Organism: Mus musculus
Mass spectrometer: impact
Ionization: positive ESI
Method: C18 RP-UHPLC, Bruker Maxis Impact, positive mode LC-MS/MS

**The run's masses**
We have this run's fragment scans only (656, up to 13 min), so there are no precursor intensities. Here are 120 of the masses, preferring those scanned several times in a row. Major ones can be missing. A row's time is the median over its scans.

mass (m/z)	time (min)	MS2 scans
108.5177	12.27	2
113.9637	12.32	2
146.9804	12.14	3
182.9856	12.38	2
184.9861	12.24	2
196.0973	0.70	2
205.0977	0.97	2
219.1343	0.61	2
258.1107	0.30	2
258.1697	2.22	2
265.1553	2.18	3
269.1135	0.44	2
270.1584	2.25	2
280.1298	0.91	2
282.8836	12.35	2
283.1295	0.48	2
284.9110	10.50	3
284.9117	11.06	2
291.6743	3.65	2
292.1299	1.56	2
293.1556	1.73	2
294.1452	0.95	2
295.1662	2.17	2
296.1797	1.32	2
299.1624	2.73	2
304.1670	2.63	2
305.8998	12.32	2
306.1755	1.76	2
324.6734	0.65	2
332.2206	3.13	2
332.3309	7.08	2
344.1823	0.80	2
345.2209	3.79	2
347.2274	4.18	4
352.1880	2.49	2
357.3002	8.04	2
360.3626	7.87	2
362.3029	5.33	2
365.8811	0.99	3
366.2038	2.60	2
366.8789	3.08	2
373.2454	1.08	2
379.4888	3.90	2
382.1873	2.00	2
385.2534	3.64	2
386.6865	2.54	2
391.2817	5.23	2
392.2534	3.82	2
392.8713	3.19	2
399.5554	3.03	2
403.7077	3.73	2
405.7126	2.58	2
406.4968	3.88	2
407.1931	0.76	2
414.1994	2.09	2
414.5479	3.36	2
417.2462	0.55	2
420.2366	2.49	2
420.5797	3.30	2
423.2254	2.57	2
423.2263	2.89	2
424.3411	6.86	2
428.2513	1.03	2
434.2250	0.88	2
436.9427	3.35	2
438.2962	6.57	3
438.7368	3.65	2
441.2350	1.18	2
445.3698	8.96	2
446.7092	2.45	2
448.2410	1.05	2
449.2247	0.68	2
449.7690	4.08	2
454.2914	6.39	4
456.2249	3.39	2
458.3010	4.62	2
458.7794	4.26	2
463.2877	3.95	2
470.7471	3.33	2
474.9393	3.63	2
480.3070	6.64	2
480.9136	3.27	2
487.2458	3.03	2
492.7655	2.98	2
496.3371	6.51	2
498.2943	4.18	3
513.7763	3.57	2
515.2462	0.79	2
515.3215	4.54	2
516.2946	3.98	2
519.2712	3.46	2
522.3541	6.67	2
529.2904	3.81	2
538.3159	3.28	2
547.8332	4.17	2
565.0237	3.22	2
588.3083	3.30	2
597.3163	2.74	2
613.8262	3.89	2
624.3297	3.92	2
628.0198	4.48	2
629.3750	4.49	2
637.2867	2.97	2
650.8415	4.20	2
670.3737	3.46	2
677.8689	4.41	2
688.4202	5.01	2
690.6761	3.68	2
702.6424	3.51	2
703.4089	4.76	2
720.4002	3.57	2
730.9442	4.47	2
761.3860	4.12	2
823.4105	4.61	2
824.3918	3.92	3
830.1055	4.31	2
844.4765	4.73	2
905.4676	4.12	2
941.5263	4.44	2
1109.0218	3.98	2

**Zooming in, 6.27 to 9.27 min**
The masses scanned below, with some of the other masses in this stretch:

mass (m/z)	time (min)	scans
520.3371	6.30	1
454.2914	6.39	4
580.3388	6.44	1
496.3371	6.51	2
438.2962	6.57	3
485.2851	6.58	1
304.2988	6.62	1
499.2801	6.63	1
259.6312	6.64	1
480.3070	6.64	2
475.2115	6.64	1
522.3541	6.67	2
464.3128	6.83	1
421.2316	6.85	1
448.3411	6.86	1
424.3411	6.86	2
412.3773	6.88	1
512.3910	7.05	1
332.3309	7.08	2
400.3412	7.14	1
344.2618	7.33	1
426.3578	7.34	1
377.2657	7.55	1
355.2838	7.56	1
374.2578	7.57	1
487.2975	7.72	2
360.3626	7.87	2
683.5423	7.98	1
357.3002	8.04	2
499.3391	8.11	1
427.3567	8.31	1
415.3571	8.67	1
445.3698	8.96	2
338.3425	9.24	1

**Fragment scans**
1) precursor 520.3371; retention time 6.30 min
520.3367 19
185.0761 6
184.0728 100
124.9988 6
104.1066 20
Tentatively the lipid LPC 18:2 (C26H50NO7P, [M+H]+).
Annotated peaks: 104.1066 C5H14NO+; 124.9988 C2H6O4P+; 184.0728 C5H15NO4P+; 520.3367 precursor

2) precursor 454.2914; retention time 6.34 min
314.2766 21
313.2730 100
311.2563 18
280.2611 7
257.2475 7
Composition C21H45NO7P+; not identified further.
Annotated peaks: 257.2475 C16H33O2+ (loss of C5H12NO5P); 280.2611 C18H34NO+; 311.2563 C19H35O3+; 313.2730 C19H37O3+ (loss of C2H8NO4P)

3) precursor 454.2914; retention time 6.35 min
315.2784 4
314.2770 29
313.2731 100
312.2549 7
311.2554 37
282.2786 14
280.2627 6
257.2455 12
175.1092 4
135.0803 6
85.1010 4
[M+H]+ of LPE 16:0, C21H44NO7P.
Annotated peaks: 85.1010 C6H13+; 135.0803 C9H11O+; 257.2455 C16H33O2+ (loss of C5H12NO5P); 280.2627 C18H34NO+; 282.2786 C18H36NO+ (loss of C3H9O6P); 311.2554 C19H35O3+; 312.2549 C18H34NO3+; 313.2731 C19H37O3+ (loss of C2H8NO4P)

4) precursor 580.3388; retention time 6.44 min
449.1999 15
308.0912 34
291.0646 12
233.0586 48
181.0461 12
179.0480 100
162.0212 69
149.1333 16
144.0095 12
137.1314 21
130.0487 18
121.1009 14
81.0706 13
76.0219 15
Tentatively CC(C)=CCCC(C)=CCCC(C)=CCCC(C)=CCSCC(NC(=O)CCC(N)C(=O)O)C(=O)NCC(=O)O or a related isomer (C30H49N3O6S, [M+H]+). Class: Carboxylic acids and derivatives. This scan alone may not settle the call.
Annotated peaks: 76.0219 C2H6NS+; 81.0706 C6H9+; 121.1009 C9H13+; 130.0487 C5H8NO3+; 137.1314 C10H17+; 149.1333 C11H17+; 162.0212 C5H8NO3S+; 181.0461 C4H9N2O6+; 449.1999 C24H33O6S+ (loss of C6H17N3)

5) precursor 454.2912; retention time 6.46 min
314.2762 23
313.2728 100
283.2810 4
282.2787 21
Tentatively the lipid LPE 16:0 (C21H44NO7P, [M+H]+).
Annotated peaks: 282.2787 C18H36NO+ (loss of C3H9O6P); 313.2728 C19H37O3+ (loss of C2H8NO4P)

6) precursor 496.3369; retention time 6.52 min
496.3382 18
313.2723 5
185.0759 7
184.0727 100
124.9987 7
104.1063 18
Composition C24H51NO7P+; not identified further. Class: Glycerophospholipids.
Annotated peaks: 104.1063 C5H14NO+; 124.9987 C2H6O4P+; 184.0727 C5H15NO4P+; 313.2723 C19H37O3+ (loss of C5H14NO4P); 496.3382 precursor

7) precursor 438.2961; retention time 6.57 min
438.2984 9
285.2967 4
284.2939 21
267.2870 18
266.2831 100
C21H45NO6P+; most likely C21H44NO6P as [M+H]+. No structure assigned.
Annotated peaks: 266.2831 C18H36N+ (loss of C3H9O6P); 284.2939 C18H38NO+ (loss of C3H7O5P); 438.2984 precursor

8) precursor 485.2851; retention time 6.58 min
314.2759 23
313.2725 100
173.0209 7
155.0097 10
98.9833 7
Likely the lipid LPG 16:0 (C22H45O9P, [M+H]+).
Annotated peaks: 98.9833 H4O4P+; 155.0097 C3H8O5P+; 313.2725 C19H37O3+ (loss of C3H9O6P)

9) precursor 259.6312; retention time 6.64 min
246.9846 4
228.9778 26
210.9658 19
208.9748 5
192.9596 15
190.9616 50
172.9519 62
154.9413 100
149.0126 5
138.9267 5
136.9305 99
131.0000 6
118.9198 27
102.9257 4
Reads as inorganic or metal-containing ion.

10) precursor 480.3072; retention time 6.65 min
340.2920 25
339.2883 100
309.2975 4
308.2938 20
C23H47NO7P+; most likely C23H46NO7P as [M+H]+. No structure assigned. Class: Glycerophospholipids.
Annotated peaks: 308.2938 C20H38NO+ (loss of C3H9O6P); 339.2883 C21H39O3+ (loss of C2H8NO4P)

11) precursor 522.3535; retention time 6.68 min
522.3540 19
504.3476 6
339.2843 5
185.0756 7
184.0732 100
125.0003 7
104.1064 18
Composition C26H53NO7P+; not identified further.
Annotated peaks: 104.1064 C5H14NO+; 125.0003 C2H6O4P+; 504.3476 C26H51NO6P+ (loss of H2O); 522.3540 precursor

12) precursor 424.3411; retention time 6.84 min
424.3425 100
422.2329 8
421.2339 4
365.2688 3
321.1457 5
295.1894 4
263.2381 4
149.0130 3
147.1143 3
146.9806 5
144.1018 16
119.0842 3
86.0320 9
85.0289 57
Composition C25H46NO4+; not identified further.
Annotated peaks: 85.0289 C4H5O2+; 119.0842 C9H11+; 144.1018 C7H14NO2+; 263.2381 C18H31O+ (loss of C7H15NO3); 295.1894 C17H27O4+ (loss of C8H19N); 365.2688 C22H37O4+ (loss of C3H9N); 424.3425 precursor

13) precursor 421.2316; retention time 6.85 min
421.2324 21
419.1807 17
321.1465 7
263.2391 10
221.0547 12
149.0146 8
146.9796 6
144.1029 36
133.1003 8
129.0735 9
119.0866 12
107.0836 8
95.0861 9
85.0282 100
Likely Tri(butoxyethyl)phosphate, CCCCOCCOP(=O)(OCCOCCCC)OCCOCCCC (C18H39O7P, [M+Na]+). Class: Organic phosphoric acids and derivatives. This scan alone may not settle the call.
Annotated peaks: 85.0282 C4H5O2+; 95.0861 C7H11+; 119.0866 C9H11+; 146.9796 C2H5NaO4P+; 321.1465 C12H27NaO6P+ (loss of C6H12O); 421.2324 precursor
Candidates for C18H39O7P [M+Na]+, with the chance of each: 0.81 Tri(butoxyethyl)phosphate, CCCCOCCOP(=O)(OCCOCCCC)OCCOCCCC; 0.19 something else

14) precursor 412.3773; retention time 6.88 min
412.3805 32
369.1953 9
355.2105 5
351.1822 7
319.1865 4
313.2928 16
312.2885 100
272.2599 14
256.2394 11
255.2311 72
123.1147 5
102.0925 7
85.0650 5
C25H50NO3+; most likely C25H49NO3 as [M+H]+. No structure assigned. Class: Fatty Acyls.
Annotated peaks: 85.0650 C5H9O+; 102.0925 C5H12NO+; 123.1147 C9H15+; 255.2311 C16H31O2+ (loss of C9H19NO); 272.2599 C16H34NO2+ (loss of C9H16O); 312.2885 C19H38NO2+ (loss of C6H12O); 412.3805 precursor
Candidates for C25H49NO3 [M+H]+, with the chance of each: 0.18 CCCCCCCCCCCCCC(=O)OCCN1C(C)(C)CC(O)CC1(C)C (in silico); 0.82 something else

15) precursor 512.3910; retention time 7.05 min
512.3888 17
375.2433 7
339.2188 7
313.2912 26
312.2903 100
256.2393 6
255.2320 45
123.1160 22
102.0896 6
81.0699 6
Best ion formula, uncertain: C29H54NO6+. This scan alone may not settle the call.
Annotated peaks: 81.0699 C6H9+; 102.0896 C5H12NO+; 123.1160 C9H15+; 255.2320 C16H31O2+; 312.2903 C19H38NO2+; 339.2188 C19H31O5+ (loss of C10H23NO); 512.3888 precursor
Candidates for C29H53NO6 [M+H]+, with the chance of each: 0.11 CCCCCCCCCCCCCC(=O)OCCN1C(C)(C)CC(OC(=O)CCC(=O)O)CC1(C)C (in silico); 0.89 something else

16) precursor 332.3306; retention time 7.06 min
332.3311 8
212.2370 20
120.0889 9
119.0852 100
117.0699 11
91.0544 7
Likely dodecyl-[(4-ethylphenyl)methyl]-dimethylazanium, CCCCCCCCCCCC[N+](C)(C)Cc1ccc(CC)cc1 or a close isomer (C23H42N, [M]+). Class: Benzene and substituted derivatives.
Annotated peaks: 91.0544 C7H7+; 117.0699 C9H9+; 119.0852 C9H11+; 212.2370 C14H30N+ (loss of C9H12); 332.3311 precursor

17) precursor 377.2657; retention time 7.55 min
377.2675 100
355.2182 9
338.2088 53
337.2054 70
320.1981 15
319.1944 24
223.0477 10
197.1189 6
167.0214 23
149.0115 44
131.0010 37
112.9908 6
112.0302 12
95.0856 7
Composition C21H38NaO4+; not identified further. Another ion of the same compound would help confirm this. Some main peaks are unassigned, so the spectrum may be mixed.

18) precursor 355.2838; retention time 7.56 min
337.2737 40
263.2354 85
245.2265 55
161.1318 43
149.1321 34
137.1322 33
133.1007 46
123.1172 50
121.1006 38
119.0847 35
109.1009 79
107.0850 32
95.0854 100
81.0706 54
C21H39O4+; most likely C21H38O4 as [M+H]+. No structure assigned.
Annotated peaks: 81.0706 C6H9+; 95.0854 C7H11+; 107.0850 C8H11+; 109.1009 C8H13+; 119.0847 C9H11+; 121.1006 C9H13+; 123.1172 C9H15+; 133.1007 C10H13+; 137.1322 C10H17+; 149.1321 C11H17+; 161.1318 C12H17+; 245.2265 C18H29+; 263.2354 C18H31O+ (loss of C3H8O3); 337.2737 C21H37O3+ (loss of H2O)

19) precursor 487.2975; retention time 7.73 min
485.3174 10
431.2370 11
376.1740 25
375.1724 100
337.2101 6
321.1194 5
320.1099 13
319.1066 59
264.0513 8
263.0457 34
[M+H]+ of C29H43O4P; best candidate, uncertain: CC(C)(C)c1cc2c(c(C(C)(C)C)c1)OP(=O)(O)Oc1c(cc(C(C)(C)C)cc1C(C)(C)C)C2. Class: Organic phosphoric acids and derivatives.
Annotated peaks: 319.1066 C17H20O4P+ (loss of C12H24); 375.1724 C21H28O4P+ (loss of C8H16); 431.2370 C25H36O4P+ (loss of C4H8)
Candidates for C29H43O4P [M+H]+, with the chance of each: 0.58 CC(C)(C)c1cc2c(c(C(C)(C)C)c1)OP(=O)(O)Oc1c(cc(C(C)(C)C)cc1C(C)(C)C)C2; 0.42 something else

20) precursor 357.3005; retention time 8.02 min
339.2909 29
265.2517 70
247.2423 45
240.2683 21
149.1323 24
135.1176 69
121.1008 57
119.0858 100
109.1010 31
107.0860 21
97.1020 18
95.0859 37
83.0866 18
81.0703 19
C21H41O4+; most likely C21H40O4 as [M+H]+. No structure assigned.
Annotated peaks: 81.0703 C6H9+; 83.0866 C6H11+; 95.0859 C7H11+; 97.1020 C7H13+; 107.0860 C8H11+; 109.1010 C8H13+; 119.0858 C9H11+; 121.1008 C9H13+; 135.1176 C10H15+; 149.1323 C11H17+; 247.2423 C18H31+; 265.2517 C18H33O+ (loss of C3H8O3); 339.2909 C21H39O3+ (loss of H2O)

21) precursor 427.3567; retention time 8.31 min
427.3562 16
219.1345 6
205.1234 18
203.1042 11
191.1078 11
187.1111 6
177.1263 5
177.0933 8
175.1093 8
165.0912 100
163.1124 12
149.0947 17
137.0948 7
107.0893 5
Best ion formula, uncertain: C29H47O2+. This scan alone may not settle the call.
Annotated peaks: 137.0948 C9H13O+; 149.0947 C10H13O+; 163.1124 C11H15O+; 165.0912 C10H13O2+; 175.1093 C12H15O+; 177.1263 C12H17O+; 187.1111 C13H15O+; 191.1078 C12H15O2+; 203.1042 C13H15O2+; 205.1234 C13H17O2+; 427.3562 precursor
Candidates for C29H46O2 [M+H]+, with the chance of each: 0.28 CC(C)=CCCC(C)=CCCC(C)CCCC1(C)CCc2c(C)c(O)c(C)c(C)c2O1; 0.05 CC(C)=CCCC(C)=CCCC(C)=CCCC(C)CCc1c(C)c(O)c(C)c(C)c1O; 0.67 something else

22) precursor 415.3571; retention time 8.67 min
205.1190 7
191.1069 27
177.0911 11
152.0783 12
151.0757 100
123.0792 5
C28H47O2+; most likely C28H46O2 as [M+H]+. No structure assigned.
Annotated peaks: 123.0792 C8H11O+; 151.0757 C9H11O2+; 177.0911 C11H13O2+; 191.1069 C12H15O2+
Candidates for C28H46O2 [M+H]+, with the chance of each: 0.15 CC(C)=CCCC(C)CCCC(C)CCCC1(C)CCc2cc(O)c(C)c(C)c2O1; 0.13 CC(C)=CCCC(C)CCCC(C)CCCC1(C)CCc2c(C)c(O)cc(C)c2O1; 0.72 something else

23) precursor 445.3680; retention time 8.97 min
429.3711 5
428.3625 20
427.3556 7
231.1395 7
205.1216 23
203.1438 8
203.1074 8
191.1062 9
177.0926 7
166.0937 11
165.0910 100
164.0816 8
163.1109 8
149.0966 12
Composition C29H49O3+; not identified further.
Annotated peaks: 149.0966 C10H13O+; 163.1109 C11H15O+; 165.0910 C10H13O2+; 177.0926 C11H13O2+; 191.1062 C12H15O2+; 203.1074 C13H15O2+; 203.1438 C14H19O+; 205.1216 C13H17O2+; 231.1395 C15H19O2+; 427.3556 C29H47O2+ (loss of H2O)
Candidates for C29H48O3 [M+H]+, with the chance of each: 0.07 Cc1c(C)c2c(c(C)c1O)CC(=O)C(C)(CCCC(C)CCCC(C)CCCC(C)C)O2; 0.05 Cc1c(C)c2c(c(C)c1O)CCC(C)(CCCC(C)CCCC(C)CCCC(C)C=O)O2 (in silico); 0.88 something else

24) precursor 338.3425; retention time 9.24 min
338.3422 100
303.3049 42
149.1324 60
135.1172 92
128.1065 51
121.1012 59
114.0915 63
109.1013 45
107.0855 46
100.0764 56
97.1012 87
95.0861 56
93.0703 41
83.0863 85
Tentatively the lipid FA 22:1 amide (C22H43NO, [M+H]+).
Annotated peaks: 83.0863 C6H11+; 93.0703 C7H9+; 95.0861 C7H11+; 97.1012 C7H13+; 100.0764 C5H10NO+; 107.0855 C8H11+; 109.1013 C8H13+; 114.0915 C6H12NO+; 121.1012 C9H13+; 128.1065 C7H14NO+; 135.1172 C10H15+; 149.1324 C11H17+; 303.3049 C22H39+ (loss of H2O + NH3); 338.3422 precursor

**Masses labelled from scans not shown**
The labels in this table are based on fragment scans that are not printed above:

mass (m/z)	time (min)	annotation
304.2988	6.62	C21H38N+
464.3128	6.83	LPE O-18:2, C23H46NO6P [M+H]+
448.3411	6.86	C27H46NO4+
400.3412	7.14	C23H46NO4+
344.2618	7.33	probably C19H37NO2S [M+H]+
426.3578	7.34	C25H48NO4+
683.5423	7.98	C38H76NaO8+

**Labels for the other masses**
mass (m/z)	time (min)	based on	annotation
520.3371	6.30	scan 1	tentatively LPC 18:2, C26H50NO7P [M+H]+
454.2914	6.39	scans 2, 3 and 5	LPE 16:0, C21H44NO7P [M+H]+
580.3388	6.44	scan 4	tentatively CC(C)=CCCC(C)=CCCC(C)=CCCC(C)=CCSCC(NC(=O)CCC(N)C(=O)O)C(=O)NCC(=O)O or an isomer, C30H49N3O6S [M+H]+
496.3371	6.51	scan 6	C24H51NO7P+
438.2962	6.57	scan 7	probably C21H44NO6P [M+H]+
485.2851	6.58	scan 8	likely LPG 16:0, C22H45O9P [M+H]+
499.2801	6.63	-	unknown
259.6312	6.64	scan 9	probably an inorganic or metal-containing ion
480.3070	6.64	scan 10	probably C23H46NO7P [M+H]+
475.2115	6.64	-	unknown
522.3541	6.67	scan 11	C26H53NO7P+
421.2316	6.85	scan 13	likely Tri(butoxyethyl)phosphate, C18H39O7P [M+Na]+, usually a lab contaminant
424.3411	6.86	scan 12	C25H46NO4+
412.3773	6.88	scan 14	probably C25H49NO3 [M+H]+
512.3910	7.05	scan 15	tentatively C29H54NO6+
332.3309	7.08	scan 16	likely dodecyl-[(4-ethylphenyl)methyl]-dimethylazanium or an isomer, C23H42N [M]+, usually a lab contaminant
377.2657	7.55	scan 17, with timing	probably [M+Na]+ of the molecule that gives 355.2838 (C21H38O4)
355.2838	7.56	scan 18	probably C21H38O4 [M+H]+
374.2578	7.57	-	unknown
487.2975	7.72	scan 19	tentatively CC(C)(C)c1cc2c(c(C(C)(C)C)c1)OP(=O)(O)Oc1c(cc(C(C)(C)C)cc1C(C)(C)C)C2, C29H43O4P [M+H]+, usually a lab contaminant
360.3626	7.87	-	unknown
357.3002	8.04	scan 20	probably C21H40O4 [M+H]+
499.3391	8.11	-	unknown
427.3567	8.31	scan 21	tentatively C29H47O2+
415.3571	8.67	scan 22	probably C28H46O2 [M+H]+
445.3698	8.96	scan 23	C29H49O3+
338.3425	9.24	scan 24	tentatively FA 22:1 amide, C22H43NO [M+H]+, usually a lab contaminant

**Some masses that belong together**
- At 7.56 min, 2 masses probably come from one molecule, C21H38O4: 355.2838 [M+H]+ and 377.2657 [M+Na]+.